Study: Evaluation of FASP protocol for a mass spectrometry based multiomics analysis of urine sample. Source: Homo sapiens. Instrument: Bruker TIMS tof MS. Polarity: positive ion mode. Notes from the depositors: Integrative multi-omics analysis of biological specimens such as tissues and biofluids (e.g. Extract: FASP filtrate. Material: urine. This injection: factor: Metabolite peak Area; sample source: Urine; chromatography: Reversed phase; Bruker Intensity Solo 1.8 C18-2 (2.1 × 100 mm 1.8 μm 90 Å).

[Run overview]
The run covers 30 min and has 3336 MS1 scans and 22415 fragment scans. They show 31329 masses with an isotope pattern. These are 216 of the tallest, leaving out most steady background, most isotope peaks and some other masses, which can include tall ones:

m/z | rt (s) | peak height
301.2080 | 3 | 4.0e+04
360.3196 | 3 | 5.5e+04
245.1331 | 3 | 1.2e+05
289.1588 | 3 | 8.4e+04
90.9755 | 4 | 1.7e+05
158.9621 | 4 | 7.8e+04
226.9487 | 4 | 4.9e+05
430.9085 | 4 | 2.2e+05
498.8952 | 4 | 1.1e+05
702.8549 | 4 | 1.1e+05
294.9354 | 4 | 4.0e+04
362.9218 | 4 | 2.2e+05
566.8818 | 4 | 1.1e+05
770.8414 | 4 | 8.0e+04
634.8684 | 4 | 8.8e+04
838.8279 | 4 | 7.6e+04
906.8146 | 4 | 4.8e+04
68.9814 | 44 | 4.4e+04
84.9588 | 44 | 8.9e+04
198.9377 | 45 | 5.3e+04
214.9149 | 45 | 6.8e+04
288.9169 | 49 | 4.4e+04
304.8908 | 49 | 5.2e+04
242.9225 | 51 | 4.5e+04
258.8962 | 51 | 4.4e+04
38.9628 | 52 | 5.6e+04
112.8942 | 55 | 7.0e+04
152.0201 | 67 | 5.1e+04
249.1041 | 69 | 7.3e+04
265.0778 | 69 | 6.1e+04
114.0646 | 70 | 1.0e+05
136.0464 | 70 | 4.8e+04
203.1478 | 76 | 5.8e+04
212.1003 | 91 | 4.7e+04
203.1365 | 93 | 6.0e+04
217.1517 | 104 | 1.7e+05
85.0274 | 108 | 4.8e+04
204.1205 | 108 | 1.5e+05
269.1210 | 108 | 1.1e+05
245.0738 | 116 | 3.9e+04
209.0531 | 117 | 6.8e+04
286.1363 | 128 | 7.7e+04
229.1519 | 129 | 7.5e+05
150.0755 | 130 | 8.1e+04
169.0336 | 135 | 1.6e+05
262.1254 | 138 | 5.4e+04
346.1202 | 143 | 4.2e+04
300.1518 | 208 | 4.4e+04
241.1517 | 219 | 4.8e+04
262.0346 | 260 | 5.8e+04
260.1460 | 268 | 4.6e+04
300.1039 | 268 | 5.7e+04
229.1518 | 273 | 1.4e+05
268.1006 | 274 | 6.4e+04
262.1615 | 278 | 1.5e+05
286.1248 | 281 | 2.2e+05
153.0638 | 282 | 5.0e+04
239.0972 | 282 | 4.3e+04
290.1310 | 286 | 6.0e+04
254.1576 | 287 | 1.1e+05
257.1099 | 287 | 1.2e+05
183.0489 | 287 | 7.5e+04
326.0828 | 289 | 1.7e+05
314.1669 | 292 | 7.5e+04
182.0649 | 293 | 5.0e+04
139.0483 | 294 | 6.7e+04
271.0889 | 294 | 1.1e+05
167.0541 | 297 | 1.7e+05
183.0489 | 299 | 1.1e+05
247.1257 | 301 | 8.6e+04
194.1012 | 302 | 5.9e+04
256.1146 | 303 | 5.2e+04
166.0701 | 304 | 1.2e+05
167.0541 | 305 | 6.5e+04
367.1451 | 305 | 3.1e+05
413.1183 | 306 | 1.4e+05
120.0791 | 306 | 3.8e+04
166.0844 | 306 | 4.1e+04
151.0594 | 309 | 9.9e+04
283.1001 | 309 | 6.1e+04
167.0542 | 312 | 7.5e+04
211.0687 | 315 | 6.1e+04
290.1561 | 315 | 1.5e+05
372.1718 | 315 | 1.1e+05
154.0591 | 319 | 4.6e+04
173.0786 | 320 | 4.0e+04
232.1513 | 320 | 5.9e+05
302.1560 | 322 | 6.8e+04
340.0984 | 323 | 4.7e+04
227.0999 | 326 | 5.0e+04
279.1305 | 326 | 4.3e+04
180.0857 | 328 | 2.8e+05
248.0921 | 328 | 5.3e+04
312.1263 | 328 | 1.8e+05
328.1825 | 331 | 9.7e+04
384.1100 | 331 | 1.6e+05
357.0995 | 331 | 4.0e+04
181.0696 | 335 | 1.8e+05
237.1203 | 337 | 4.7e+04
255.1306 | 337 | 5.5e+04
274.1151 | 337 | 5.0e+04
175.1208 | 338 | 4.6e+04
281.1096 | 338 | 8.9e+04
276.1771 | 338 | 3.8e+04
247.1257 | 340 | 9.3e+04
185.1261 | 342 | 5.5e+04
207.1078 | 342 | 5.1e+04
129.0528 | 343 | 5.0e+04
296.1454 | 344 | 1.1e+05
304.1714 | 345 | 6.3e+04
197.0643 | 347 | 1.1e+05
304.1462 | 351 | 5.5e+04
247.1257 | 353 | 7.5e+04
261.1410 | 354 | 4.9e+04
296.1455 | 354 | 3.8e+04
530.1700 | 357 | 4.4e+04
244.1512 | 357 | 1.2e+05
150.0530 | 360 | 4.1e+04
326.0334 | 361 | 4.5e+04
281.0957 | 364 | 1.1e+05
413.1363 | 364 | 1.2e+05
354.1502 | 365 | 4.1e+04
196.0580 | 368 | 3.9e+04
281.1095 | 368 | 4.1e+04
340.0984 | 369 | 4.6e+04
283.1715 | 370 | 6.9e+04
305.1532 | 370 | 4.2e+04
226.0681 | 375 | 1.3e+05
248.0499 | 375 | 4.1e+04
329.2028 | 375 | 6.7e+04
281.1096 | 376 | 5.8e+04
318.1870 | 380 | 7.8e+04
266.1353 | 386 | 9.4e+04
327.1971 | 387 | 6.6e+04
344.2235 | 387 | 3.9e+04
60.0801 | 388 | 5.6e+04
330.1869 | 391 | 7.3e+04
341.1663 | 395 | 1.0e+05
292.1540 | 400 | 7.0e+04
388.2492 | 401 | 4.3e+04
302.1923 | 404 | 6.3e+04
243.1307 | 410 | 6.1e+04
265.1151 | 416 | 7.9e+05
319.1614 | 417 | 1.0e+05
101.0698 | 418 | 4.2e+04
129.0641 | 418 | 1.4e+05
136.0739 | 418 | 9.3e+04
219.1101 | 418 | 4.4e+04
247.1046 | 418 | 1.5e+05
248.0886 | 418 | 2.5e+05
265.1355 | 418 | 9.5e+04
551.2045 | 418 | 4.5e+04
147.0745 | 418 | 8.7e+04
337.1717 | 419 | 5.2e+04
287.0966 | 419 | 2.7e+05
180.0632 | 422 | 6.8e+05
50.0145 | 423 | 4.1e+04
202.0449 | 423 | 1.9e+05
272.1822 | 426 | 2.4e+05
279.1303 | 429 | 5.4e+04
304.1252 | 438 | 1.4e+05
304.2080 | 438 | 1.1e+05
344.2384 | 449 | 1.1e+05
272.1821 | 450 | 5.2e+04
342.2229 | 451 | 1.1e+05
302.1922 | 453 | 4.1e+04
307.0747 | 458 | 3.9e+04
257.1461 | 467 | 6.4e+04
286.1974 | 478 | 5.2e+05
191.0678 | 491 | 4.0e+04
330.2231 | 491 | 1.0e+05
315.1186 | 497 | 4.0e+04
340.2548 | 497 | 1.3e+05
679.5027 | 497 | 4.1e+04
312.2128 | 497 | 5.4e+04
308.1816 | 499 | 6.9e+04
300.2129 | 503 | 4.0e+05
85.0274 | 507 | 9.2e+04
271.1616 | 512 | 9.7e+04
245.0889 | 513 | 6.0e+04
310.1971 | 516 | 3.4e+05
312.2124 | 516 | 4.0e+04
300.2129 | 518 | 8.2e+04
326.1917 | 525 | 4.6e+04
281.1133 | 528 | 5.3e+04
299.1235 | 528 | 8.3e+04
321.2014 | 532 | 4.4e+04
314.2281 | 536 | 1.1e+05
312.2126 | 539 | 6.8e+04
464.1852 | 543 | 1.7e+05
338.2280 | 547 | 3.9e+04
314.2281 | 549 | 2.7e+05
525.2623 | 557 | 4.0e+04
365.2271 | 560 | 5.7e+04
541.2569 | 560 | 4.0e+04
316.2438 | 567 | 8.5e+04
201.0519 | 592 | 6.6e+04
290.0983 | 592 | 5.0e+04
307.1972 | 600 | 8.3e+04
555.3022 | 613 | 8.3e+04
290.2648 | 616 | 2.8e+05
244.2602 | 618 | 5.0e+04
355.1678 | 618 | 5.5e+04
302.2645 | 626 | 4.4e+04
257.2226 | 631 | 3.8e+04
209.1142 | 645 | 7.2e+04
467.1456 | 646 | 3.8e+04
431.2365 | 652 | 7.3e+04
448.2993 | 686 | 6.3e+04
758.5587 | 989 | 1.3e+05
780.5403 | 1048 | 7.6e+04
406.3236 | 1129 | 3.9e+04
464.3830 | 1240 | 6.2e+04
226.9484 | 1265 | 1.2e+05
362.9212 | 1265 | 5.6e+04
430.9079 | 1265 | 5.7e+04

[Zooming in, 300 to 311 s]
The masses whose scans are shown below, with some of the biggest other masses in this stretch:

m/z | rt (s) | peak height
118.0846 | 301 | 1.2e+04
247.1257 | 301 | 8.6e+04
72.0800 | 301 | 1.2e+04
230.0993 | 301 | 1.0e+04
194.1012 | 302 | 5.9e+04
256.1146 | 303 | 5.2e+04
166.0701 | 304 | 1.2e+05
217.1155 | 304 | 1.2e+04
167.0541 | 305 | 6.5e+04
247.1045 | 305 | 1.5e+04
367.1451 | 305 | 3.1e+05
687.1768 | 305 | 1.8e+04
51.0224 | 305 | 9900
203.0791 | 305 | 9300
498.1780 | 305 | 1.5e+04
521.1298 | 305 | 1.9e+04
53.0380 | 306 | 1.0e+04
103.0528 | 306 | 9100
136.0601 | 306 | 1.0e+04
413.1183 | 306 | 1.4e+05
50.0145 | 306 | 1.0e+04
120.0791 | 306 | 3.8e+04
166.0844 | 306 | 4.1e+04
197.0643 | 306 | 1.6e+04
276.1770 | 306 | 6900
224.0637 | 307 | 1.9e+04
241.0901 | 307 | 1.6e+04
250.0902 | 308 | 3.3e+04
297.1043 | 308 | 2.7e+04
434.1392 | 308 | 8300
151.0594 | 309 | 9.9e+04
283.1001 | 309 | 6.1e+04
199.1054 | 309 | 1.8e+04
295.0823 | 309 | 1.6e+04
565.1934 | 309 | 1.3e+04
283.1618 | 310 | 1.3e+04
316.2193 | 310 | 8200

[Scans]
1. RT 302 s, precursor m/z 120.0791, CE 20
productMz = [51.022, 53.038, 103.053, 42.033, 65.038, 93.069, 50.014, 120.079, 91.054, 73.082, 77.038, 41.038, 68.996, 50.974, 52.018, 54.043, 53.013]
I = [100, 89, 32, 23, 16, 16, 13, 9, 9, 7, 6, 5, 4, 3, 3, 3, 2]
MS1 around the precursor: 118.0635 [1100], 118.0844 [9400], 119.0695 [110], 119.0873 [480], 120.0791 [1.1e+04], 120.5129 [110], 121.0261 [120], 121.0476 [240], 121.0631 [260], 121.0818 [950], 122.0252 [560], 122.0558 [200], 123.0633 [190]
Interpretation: Composition C8H10N+; not identified further. Estimated probability 1.00.
Annotated peaks: 41.038 C3H5+ (C5H5N lost); 42.033 C2H4N+ (C6H6 lost); 51.022 C4H3+ (C4H7N lost); 53.038 C4H5+ (C4H5N lost); 65.038 C5H5+ (C3H5N lost); 77.038 C6H5+ (C2H5N lost); 91.054 C7H7+ (CH3N lost); 93.069 C7H9+ (HCN lost); 103.053 C8H7+ (NH3 lost); 120.079 C8H10N+ (precursor)

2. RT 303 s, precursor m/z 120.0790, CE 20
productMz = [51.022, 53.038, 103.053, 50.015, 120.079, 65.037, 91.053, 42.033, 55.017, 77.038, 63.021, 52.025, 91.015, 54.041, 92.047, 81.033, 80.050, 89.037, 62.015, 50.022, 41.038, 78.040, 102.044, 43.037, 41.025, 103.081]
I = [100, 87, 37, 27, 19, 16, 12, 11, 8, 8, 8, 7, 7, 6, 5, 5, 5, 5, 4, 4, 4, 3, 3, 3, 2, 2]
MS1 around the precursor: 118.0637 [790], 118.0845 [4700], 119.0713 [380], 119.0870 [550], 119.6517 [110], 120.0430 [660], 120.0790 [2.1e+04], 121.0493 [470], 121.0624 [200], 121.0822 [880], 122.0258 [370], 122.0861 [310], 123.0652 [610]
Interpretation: Composition C8H10N+; not identified further. Estimated probability 1.00.
Annotated peaks: 42.033 C2H4N+ (C6H6 lost); 51.022 C4H3+ (C4H7N lost); 53.038 C4H5+ (C4H5N lost); 63.021 C5H3+ (C3H7N lost); 65.037 C5H5+ (C3H5N lost); 77.038 C6H5+ (C2H5N lost); 80.050 C5H6N+ (C3H4 lost); 89.037 C7H5+ (CH5N lost); 91.053 C7H7+ (CH3N lost); 92.047 C6H6N+ (C2H4 lost); 103.053 C8H7+ (NH3 lost); 120.079 C8H10N+ (precursor)

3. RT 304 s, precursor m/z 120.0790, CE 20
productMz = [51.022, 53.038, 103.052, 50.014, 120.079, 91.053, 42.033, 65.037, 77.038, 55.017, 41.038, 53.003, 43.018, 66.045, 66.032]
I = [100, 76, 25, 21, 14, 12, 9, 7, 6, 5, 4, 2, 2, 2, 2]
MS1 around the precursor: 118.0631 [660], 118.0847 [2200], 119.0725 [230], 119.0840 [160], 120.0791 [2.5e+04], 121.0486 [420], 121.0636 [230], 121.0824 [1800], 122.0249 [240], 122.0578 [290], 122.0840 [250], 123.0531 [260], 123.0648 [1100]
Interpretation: Composition C8H10N+; not identified further. Estimated probability 1.00.
Annotated peaks: 42.033 C2H4N+ (C6H6 lost); 51.022 C4H3+ (C4H7N lost); 53.038 C4H5+ (C4H5N lost); 65.037 C5H5+ (C3H5N lost); 77.038 C6H5+ (C2H5N lost); 91.053 C7H7+ (CH3N lost); 103.052 C8H7+ (NH3 lost); 120.079 C8H10N+ (precursor)

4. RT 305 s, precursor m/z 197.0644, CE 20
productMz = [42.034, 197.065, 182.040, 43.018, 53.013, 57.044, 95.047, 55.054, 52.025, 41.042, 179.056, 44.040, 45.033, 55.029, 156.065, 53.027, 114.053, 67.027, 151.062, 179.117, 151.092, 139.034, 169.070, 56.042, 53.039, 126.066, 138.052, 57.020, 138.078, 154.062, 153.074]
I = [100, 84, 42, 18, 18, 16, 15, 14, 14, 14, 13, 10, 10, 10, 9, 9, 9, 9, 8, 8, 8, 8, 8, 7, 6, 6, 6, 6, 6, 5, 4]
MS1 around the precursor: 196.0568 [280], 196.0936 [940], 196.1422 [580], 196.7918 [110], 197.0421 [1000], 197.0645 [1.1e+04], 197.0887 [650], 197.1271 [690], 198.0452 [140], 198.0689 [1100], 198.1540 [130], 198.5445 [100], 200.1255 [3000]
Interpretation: Composition C7H9N4O3+; not identified further. A better scan would help confirm this. Estimated probability 0.96.
Candidates for C7H8N4O3 [M+H]+, with the chance of each: 0.28 6,8-dihydroxy-3,7-dimethylpurin-2-one, Cn1c(=O)[nH]c(=O)c2c1[nH]c(=O)n2C; 0.04 Cn1c(=O)n(C)c2c(=O)[nH]c(=O)[nH]c21; 0.04 1,7-dimethyluric acid, Cn1c(=O)[nH]c2[nH]c(=O)n(C)c2c1=O; 0.64 something else
Annotated peaks: 42.034 C2H4N+; 43.018 C2H3O+; 45.033 C2H5O+; 53.013 C2HN2+; 53.039 C4H5+; 55.029 C2H3N2+; 55.054 C4H7+; 57.044 C2H5N2+; 67.027 C3H3N2+; 126.066 C5H8N3O+ (C2HNO2 lost); 151.062 C6H7N4O+ (CH2O2 lost); 169.070 C6H9N4O2+ (CO lost); 179.056 C7H7N4O2+ (H2O lost); 197.065 C7H9N4O3+ (precursor)

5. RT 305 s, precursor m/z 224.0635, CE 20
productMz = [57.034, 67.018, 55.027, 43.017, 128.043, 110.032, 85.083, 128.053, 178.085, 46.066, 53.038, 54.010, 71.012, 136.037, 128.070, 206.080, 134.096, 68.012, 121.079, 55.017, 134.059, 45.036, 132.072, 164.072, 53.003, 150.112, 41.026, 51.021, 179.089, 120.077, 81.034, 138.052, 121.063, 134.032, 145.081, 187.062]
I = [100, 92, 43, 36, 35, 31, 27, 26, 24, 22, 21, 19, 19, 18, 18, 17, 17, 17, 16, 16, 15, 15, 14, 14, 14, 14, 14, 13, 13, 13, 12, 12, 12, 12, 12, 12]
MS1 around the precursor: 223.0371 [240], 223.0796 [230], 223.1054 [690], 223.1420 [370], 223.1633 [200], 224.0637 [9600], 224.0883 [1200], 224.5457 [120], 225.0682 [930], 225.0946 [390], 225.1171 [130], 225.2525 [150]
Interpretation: Ion formula probably C9H10N3O4+. This ion alone may not settle the call. Estimated probability 0.57.
Annotated peaks: 43.017 C2H3O+; 51.021 C4H3+; 53.003 C3HO+; 53.038 C4H5+; 55.017 C3H3O+; 55.027 C2H3N2+; 57.034 C3H5O+; 67.018 C4H3O+; 68.012 C3H2NO+; 71.012 C3H3O2+; 81.034 C5H5O+; 128.070 C6H10NO2+ (C3N2O2 lost); 134.059 C8H8NO+ (CH2N2O3 lost); 136.037 C7H6NO2+ (C2H4N2O2 lost)

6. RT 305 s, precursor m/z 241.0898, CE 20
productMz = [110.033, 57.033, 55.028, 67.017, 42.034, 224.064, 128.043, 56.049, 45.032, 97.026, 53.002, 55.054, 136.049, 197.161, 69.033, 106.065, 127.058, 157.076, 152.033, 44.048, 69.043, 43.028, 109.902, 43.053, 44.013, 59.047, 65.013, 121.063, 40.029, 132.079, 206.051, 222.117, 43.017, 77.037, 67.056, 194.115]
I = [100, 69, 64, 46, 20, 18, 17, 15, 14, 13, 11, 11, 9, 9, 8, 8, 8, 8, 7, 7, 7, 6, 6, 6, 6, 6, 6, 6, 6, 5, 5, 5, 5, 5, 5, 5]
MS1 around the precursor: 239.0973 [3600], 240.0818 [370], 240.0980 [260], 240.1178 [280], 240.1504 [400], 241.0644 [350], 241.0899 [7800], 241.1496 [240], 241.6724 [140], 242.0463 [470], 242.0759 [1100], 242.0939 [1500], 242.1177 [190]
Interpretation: Composition C9H13N4O4+; not identified further. A better scan would help confirm this. Estimated probability 0.95.
Annotated peaks: 42.034 C2H4N+; 43.017 C2H3O+; 43.053 C3H7+; 44.013 CH2NO+; 44.048 C2H6N+; 45.032 C2H5O+; 53.002 C3HO+; 55.028 C2H3N2+; 55.054 C4H7+; 56.049 C3H6N+; 57.033 C3H5O+; 65.013 C3HN2+; 67.017 C4H3O+; 69.033 C4H5O+; 69.043 C3H5N2+; 77.037 C6H5+; 106.065 C7H8N+; 110.033 C4H4N3O+; 136.049 C6H6N3O+; 152.033 C7H6NO3+ (C2H7N3O lost); 224.064 C9H10N3O4+ (NH3 lost)

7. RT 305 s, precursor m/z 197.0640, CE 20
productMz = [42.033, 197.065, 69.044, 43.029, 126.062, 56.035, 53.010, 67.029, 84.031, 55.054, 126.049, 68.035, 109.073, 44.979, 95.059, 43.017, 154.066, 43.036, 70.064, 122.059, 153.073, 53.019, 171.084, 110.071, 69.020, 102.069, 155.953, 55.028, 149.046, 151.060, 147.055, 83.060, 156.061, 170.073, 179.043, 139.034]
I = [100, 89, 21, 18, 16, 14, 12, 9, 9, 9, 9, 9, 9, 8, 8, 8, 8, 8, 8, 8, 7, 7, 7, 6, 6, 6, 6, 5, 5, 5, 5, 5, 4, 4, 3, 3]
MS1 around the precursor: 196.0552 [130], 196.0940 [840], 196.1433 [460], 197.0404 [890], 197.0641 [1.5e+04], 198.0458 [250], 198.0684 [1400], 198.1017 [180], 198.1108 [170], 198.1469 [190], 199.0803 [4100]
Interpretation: Ion formula probably C7H9N4O3+. Estimated probability 0.69.
Candidates for C7H8N4O3 [M+H]+, with the chance of each: 0.10 6,8-dihydroxy-3,7-dimethylpurin-2-one, Cn1c(=O)[nH]c(=O)c2c1[nH]c(=O)n2C; 0.04 Cn1c(=O)[nH]c(=O)c2[nH]c(=O)n(C)c21; 0.86 something else
Annotated peaks: 42.033 C2H4N+; 43.017 C2H3O+; 55.028 C2H3N2+; 55.054 C4H7+; 67.029 C3H3N2+; 69.044 C3H5N2+; 70.064 C4H8N+; 83.060 C4H7N2+; 95.059 C5H7N2+; 110.071 C5H8N3+ (C2HNO3 lost); 149.046 C6H5N4O+ (CH4O2 lost); 151.060 C6H7N4O+ (CH2O2 lost); 197.065 C7H9N4O3+ (precursor)

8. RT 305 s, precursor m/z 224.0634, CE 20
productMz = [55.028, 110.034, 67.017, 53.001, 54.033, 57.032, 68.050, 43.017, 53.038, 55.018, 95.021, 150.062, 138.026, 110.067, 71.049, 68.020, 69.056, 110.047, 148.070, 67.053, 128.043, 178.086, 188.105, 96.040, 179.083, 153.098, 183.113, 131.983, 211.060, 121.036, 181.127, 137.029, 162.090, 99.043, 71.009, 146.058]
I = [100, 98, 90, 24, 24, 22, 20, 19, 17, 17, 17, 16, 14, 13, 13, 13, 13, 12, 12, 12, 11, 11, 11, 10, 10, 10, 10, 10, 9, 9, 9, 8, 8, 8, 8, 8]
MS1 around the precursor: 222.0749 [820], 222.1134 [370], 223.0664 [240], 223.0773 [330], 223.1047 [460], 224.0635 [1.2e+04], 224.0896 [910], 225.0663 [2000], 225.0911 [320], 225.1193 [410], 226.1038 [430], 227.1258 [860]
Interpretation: Comes out with scan 6, whose fragments include this mass, so it may be a piece broken off in the ion source. Going by this scan only: Ion formula probably C9H10N3O4+. This ion alone may not settle the call. Estimated probability 0.56.
Annotated peaks: 43.017 C2H3O+; 53.001 C3HO+; 53.038 C4H5+; 54.033 C3H4N+; 55.018 C3H3O+; 55.028 C2H3N2+; 67.017 C4H3O+; 67.053 C5H7+; 68.050 C4H6N+; 71.049 C4H7O+; 99.043 C5H7O2+; 110.034 C4H4N3O+

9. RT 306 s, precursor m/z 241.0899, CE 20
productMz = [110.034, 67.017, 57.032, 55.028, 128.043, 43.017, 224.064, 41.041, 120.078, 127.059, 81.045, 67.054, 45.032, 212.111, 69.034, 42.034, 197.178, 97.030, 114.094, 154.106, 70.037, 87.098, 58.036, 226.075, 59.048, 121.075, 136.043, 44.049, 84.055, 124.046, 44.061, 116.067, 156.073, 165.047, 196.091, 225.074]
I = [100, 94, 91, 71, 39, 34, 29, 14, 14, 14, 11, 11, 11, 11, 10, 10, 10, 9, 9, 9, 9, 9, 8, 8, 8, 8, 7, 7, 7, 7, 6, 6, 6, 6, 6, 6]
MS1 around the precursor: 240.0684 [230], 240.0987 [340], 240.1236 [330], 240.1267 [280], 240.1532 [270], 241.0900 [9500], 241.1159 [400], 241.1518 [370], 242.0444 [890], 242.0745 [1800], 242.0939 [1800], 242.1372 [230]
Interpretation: [M+H-H2O]+ of C9H14N4O5; best candidate, uncertain: Acadesine, NC(=O)c1ncn(C2OC(CO)C(O)C2O)c1N. Estimated probability 0.61.
Candidates for C9H14N4O5 [M+H-H2O]+, with the chance of each: 0.61 Acadesine, NC(=O)c1ncn(C2OC(CO)C(O)C2O)c1N; 0.39 something else
Annotated peaks: 42.034 C2H4N+; 43.017 C2H3O+; 44.049 C2H6N+; 55.028 C2H3N2+; 57.032 C3H5O+; 59.048 C3H7O+; 67.017 C4H3O+; 67.054 C5H7+; 69.034 C4H5O+; 81.045 C4H5N2+; 84.055 C3H6N3+; 97.030 C5H5O2+; 110.034 C4H4N3O+; 120.078 C8H10N+; 121.075 C7H9N2+; 127.059 C4H7N4O+; 128.043 C4H6N3O2+; 224.064 C9H10N3O4+ (NH3 lost)

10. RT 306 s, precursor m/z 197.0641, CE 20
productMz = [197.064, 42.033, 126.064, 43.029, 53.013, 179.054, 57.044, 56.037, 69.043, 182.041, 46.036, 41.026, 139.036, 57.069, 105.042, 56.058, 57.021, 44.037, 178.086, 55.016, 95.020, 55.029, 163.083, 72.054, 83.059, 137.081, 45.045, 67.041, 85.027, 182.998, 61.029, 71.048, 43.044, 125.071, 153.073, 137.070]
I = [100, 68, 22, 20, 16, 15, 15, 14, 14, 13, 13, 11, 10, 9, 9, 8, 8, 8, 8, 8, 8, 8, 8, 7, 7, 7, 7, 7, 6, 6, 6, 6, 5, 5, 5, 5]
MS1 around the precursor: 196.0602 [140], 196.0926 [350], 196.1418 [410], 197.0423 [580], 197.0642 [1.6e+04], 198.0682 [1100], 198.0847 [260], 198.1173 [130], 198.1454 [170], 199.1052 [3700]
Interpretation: Composition C7H9N4O3+; not identified further. A better scan would help confirm this. Estimated probability 0.96.
Candidates for C7H8N4O3 [M+H]+, with the chance of each: 0.28 6,8-dihydroxy-3,7-dimethylpurin-2-one, Cn1c(=O)[nH]c(=O)c2c1[nH]c(=O)n2C; 0.10 Cn1c(=O)[nH]c(=O)c2[nH]c(=O)n(C)c21; 0.04 1,7-dimethyluric acid, Cn1c(=O)[nH]c2[nH]c(=O)n(C)c2c1=O; 0.58 something else
Annotated peaks: 42.033 C2H4N+; 53.013 C2HN2+; 55.016 C3H3O+; 55.029 C2H3N2+; 57.044 C2H5N2+; 57.069 C4H9+; 61.029 C2H5O2+; 69.043 C3H5N2+; 71.048 C4H7O+; 83.059 C4H7N2+; 85.027 C4H5O2+; 105.042 C6H5N2+ (CH4N2O3 lost); 125.071 C6H9N2O+ (CN2O2 lost); 126.064 C5H8N3O+ (C2HNO2 lost); 179.054 C7H7N4O2+ (H2O lost); 197.064 C7H9N4O3+ (precursor)

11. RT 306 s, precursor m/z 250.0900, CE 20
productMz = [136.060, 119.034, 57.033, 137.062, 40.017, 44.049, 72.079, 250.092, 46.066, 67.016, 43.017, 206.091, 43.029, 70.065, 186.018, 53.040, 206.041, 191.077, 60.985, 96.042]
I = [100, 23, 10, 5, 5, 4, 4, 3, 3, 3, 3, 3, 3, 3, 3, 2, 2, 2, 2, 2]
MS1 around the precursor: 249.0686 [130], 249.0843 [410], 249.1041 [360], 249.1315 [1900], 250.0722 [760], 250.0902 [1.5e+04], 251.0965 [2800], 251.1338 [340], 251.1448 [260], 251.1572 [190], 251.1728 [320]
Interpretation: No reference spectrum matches. Candidate ion formulas, none certain: C9H16NO7+, score 0.74. Top candidate: [M+H]+ of C9H15NO7. Assuming C9H16NO7+: assigned ions: 136.060 C4H10NO4+, 119.034 C4H7O4+, 57.033 C3H5O+, 40.017 C2H2N+.

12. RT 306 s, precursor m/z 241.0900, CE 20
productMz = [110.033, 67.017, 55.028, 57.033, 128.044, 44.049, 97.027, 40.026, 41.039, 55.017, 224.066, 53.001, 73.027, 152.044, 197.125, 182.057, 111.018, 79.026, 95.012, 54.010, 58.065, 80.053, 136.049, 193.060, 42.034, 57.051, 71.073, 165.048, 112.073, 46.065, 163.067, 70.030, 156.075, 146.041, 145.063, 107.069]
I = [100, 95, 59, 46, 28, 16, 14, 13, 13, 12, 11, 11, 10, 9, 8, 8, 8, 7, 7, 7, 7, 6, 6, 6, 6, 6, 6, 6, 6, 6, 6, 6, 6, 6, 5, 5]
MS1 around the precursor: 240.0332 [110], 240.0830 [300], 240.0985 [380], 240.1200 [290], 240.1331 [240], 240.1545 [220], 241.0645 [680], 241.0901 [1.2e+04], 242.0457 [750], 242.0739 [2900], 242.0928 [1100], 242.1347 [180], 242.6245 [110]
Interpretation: Composition C9H13N4O4+; not identified further. A better scan would help confirm this. Estimated probability 0.94.
Annotated peaks: 41.039 C3H5+; 42.034 C2H4N+; 44.049 C2H6N+; 46.065 C2H8N+; 53.001 C3HO+; 55.017 C3H3O+; 55.028 C2H3N2+; 57.033 C3H5O+; 58.065 C3H8N+; 67.017 C4H3O+; 70.030 C3H4NO+; 73.027 C3H5O2+; 95.012 C5H3O2+; 110.033 C4H4N3O+; 111.018 C4H3N2O2+; 128.044 C4H6N3O2+; 136.049 C6H6N3O+; 152.044 C6H6N3O2+ (C3H7NO2 lost); 156.075 C6H10N3O2+ (C3H3NO2 lost); 224.066 C9H10N3O4+ (NH3 lost)

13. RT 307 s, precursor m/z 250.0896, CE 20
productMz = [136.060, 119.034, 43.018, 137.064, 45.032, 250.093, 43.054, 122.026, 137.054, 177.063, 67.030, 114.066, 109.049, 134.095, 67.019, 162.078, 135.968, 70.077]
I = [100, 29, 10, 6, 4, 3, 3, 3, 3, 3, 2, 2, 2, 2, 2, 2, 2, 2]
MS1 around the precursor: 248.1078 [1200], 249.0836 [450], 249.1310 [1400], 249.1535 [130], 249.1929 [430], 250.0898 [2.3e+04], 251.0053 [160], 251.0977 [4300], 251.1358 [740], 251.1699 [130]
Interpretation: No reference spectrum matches. Candidate ion formulas, none certain: C9H16NO7+, score 0.46. By mass alone: 43.018 C2H3O+.

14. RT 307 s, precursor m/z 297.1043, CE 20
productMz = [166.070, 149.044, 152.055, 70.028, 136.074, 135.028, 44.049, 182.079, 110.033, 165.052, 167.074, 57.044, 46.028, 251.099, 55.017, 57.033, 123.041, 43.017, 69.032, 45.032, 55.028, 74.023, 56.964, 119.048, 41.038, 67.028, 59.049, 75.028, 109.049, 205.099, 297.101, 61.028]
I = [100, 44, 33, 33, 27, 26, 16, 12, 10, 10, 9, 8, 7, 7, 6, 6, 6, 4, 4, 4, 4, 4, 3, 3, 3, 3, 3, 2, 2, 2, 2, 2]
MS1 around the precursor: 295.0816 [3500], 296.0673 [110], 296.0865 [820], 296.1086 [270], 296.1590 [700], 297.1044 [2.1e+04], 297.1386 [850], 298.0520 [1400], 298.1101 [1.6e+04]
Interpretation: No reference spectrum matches. Formula: undetermined. By mass alone: 110.033 C4H4N3O+, 70.028 C3H4NO+, 57.044 C2H5N2+, 57.033 C3H5O+, 55.017 C3H3O+, 44.049 C2H6N+.

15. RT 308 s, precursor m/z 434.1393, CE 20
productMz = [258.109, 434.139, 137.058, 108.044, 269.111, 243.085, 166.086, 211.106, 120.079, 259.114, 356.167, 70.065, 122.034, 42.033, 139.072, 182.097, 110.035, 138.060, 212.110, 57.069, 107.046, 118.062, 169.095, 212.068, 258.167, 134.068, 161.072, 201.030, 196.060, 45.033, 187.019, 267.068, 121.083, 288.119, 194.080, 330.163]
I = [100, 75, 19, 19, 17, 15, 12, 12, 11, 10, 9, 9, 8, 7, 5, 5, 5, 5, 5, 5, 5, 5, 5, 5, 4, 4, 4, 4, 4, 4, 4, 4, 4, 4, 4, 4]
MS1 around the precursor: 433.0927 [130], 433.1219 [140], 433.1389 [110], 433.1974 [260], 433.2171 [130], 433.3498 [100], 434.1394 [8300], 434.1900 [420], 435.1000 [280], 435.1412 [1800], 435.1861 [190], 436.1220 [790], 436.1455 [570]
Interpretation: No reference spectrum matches. Candidate ion formulas, none certain: C14H29NO12P+, score 0.39; C19H25NNaO9+, score 0.11. Precursor loses C6H8O6 to 258.109. By mass alone: 70.065 C4H8N+, 42.033 C2H4N+.

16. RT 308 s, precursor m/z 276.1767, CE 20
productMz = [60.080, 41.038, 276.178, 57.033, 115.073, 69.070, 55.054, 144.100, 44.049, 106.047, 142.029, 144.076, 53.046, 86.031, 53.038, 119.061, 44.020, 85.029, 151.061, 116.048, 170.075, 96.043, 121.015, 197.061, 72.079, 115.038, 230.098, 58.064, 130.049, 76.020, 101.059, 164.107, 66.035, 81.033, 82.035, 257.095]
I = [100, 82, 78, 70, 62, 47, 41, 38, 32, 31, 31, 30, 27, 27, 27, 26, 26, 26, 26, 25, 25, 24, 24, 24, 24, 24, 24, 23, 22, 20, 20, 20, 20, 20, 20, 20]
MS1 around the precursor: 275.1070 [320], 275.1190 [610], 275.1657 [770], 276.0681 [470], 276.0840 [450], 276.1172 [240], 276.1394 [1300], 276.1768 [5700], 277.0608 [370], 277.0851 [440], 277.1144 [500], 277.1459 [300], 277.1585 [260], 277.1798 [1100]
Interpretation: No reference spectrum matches. Candidate ion formulas, none certain: C13H26NO5+, score 0.15. By mass alone: 85.029 C4H5O2+, 72.079 C4H10N+, 69.070 C5H9+, 66.035 C4H4N+, 60.080 C3H10N+, 58.064 C3H8N+, 57.033 C3H5O+, 55.054 C4H7+, 44.049 C2H6N+, 41.038 C3H5+.

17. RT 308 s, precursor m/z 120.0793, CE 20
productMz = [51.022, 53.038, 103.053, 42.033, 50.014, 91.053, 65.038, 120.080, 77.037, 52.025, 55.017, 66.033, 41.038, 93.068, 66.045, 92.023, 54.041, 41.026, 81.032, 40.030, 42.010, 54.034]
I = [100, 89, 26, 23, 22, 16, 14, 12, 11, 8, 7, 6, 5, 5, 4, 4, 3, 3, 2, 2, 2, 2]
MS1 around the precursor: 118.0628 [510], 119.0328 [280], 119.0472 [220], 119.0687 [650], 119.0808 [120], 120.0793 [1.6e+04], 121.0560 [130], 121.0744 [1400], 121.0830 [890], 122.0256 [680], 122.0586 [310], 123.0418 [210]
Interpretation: Composition C8H10N+; not identified further. Estimated probability 1.00.
Annotated peaks: 41.038 C3H5+ (C5H5N lost); 42.033 C2H4N+ (C6H6 lost); 51.022 C4H3+ (C4H7N lost); 53.038 C4H5+ (C4H5N lost); 65.038 C5H5+ (C3H5N lost); 66.033 C4H4N+ (C4H6 lost); 77.037 C6H5+ (C2H5N lost); 91.053 C7H7+ (CH3N lost); 93.068 C7H9+ (HCN lost); 103.053 C8H7+ (NH3 lost); 120.080 C8H10N+ (precursor)

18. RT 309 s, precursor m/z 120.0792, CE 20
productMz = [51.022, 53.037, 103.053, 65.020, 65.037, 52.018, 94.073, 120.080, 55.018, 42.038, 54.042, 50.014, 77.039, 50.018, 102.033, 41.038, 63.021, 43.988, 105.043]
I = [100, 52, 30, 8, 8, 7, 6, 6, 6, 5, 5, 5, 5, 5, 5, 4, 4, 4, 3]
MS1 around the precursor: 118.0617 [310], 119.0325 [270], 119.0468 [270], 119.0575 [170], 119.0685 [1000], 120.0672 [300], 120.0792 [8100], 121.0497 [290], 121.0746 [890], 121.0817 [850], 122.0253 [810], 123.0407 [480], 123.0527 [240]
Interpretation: Composition C8H10N+; not identified further. Estimated probability 1.00.
Annotated peaks: 41.038 C3H5+ (C5H5N lost); 51.022 C4H3+ (C4H7N lost); 52.018 C3H2N+ (C5H8 lost); 53.037 C4H5+ (C4H5N lost); 63.021 C5H3+ (C3H7N lost); 65.037 C5H5+ (C3H5N lost); 77.039 C6H5+ (C2H5N lost); 103.053 C8H7+ (NH3 lost); 120.080 C8H10N+ (precursor)

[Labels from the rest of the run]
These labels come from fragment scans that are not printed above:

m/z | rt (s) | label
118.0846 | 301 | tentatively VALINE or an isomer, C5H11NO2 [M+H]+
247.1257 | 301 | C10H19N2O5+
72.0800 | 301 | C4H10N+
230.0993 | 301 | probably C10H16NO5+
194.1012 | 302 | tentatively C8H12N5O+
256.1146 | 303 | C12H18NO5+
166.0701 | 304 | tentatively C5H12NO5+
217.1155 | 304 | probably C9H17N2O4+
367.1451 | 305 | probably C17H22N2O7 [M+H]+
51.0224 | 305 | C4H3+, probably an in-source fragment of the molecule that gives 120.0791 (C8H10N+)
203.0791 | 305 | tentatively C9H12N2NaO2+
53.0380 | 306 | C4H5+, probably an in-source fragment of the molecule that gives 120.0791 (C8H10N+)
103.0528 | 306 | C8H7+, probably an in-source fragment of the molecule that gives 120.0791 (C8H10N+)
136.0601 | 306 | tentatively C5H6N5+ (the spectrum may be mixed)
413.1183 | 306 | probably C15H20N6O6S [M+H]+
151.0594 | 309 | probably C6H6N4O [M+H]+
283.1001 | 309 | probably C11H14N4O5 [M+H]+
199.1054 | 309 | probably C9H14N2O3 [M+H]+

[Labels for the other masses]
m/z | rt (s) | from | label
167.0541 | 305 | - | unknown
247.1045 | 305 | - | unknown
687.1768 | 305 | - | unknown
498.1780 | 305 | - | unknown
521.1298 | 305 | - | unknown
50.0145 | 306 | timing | probably an in-source fragment of the molecule that gives 120.0791 (C8H10N+)
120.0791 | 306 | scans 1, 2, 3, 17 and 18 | C8H10N+
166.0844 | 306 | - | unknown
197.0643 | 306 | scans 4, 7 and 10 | probably C7H9N4O3+
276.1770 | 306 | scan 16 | unknown
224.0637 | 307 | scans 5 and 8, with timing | C9H10N3O4+, probably an in-source fragment of the molecule that gives 241.0901 (tentatively Acadesine)
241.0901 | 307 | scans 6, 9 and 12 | tentatively Acadesine, C9H14N4O5 [M+H-H2O]+
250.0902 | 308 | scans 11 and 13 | unknown
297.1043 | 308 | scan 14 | unknown
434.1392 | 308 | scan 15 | unknown
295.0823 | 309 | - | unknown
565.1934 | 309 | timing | probably [2M+H]+ of the molecule that gives 283.1001 (C11H14N4O5)
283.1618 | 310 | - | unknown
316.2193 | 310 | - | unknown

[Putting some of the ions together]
- At 307 s, 2 masses probably come from one molecule, tentatively Acadesine (C9H14N4O5): 241.0901 [M+H-H2O]+ and 224.0637 fragment.
- At 309 s, 2 masses probably come from one molecule, C11H14N4O5: 283.1001 [M+H]+ and 565.1934 [2M+H]+.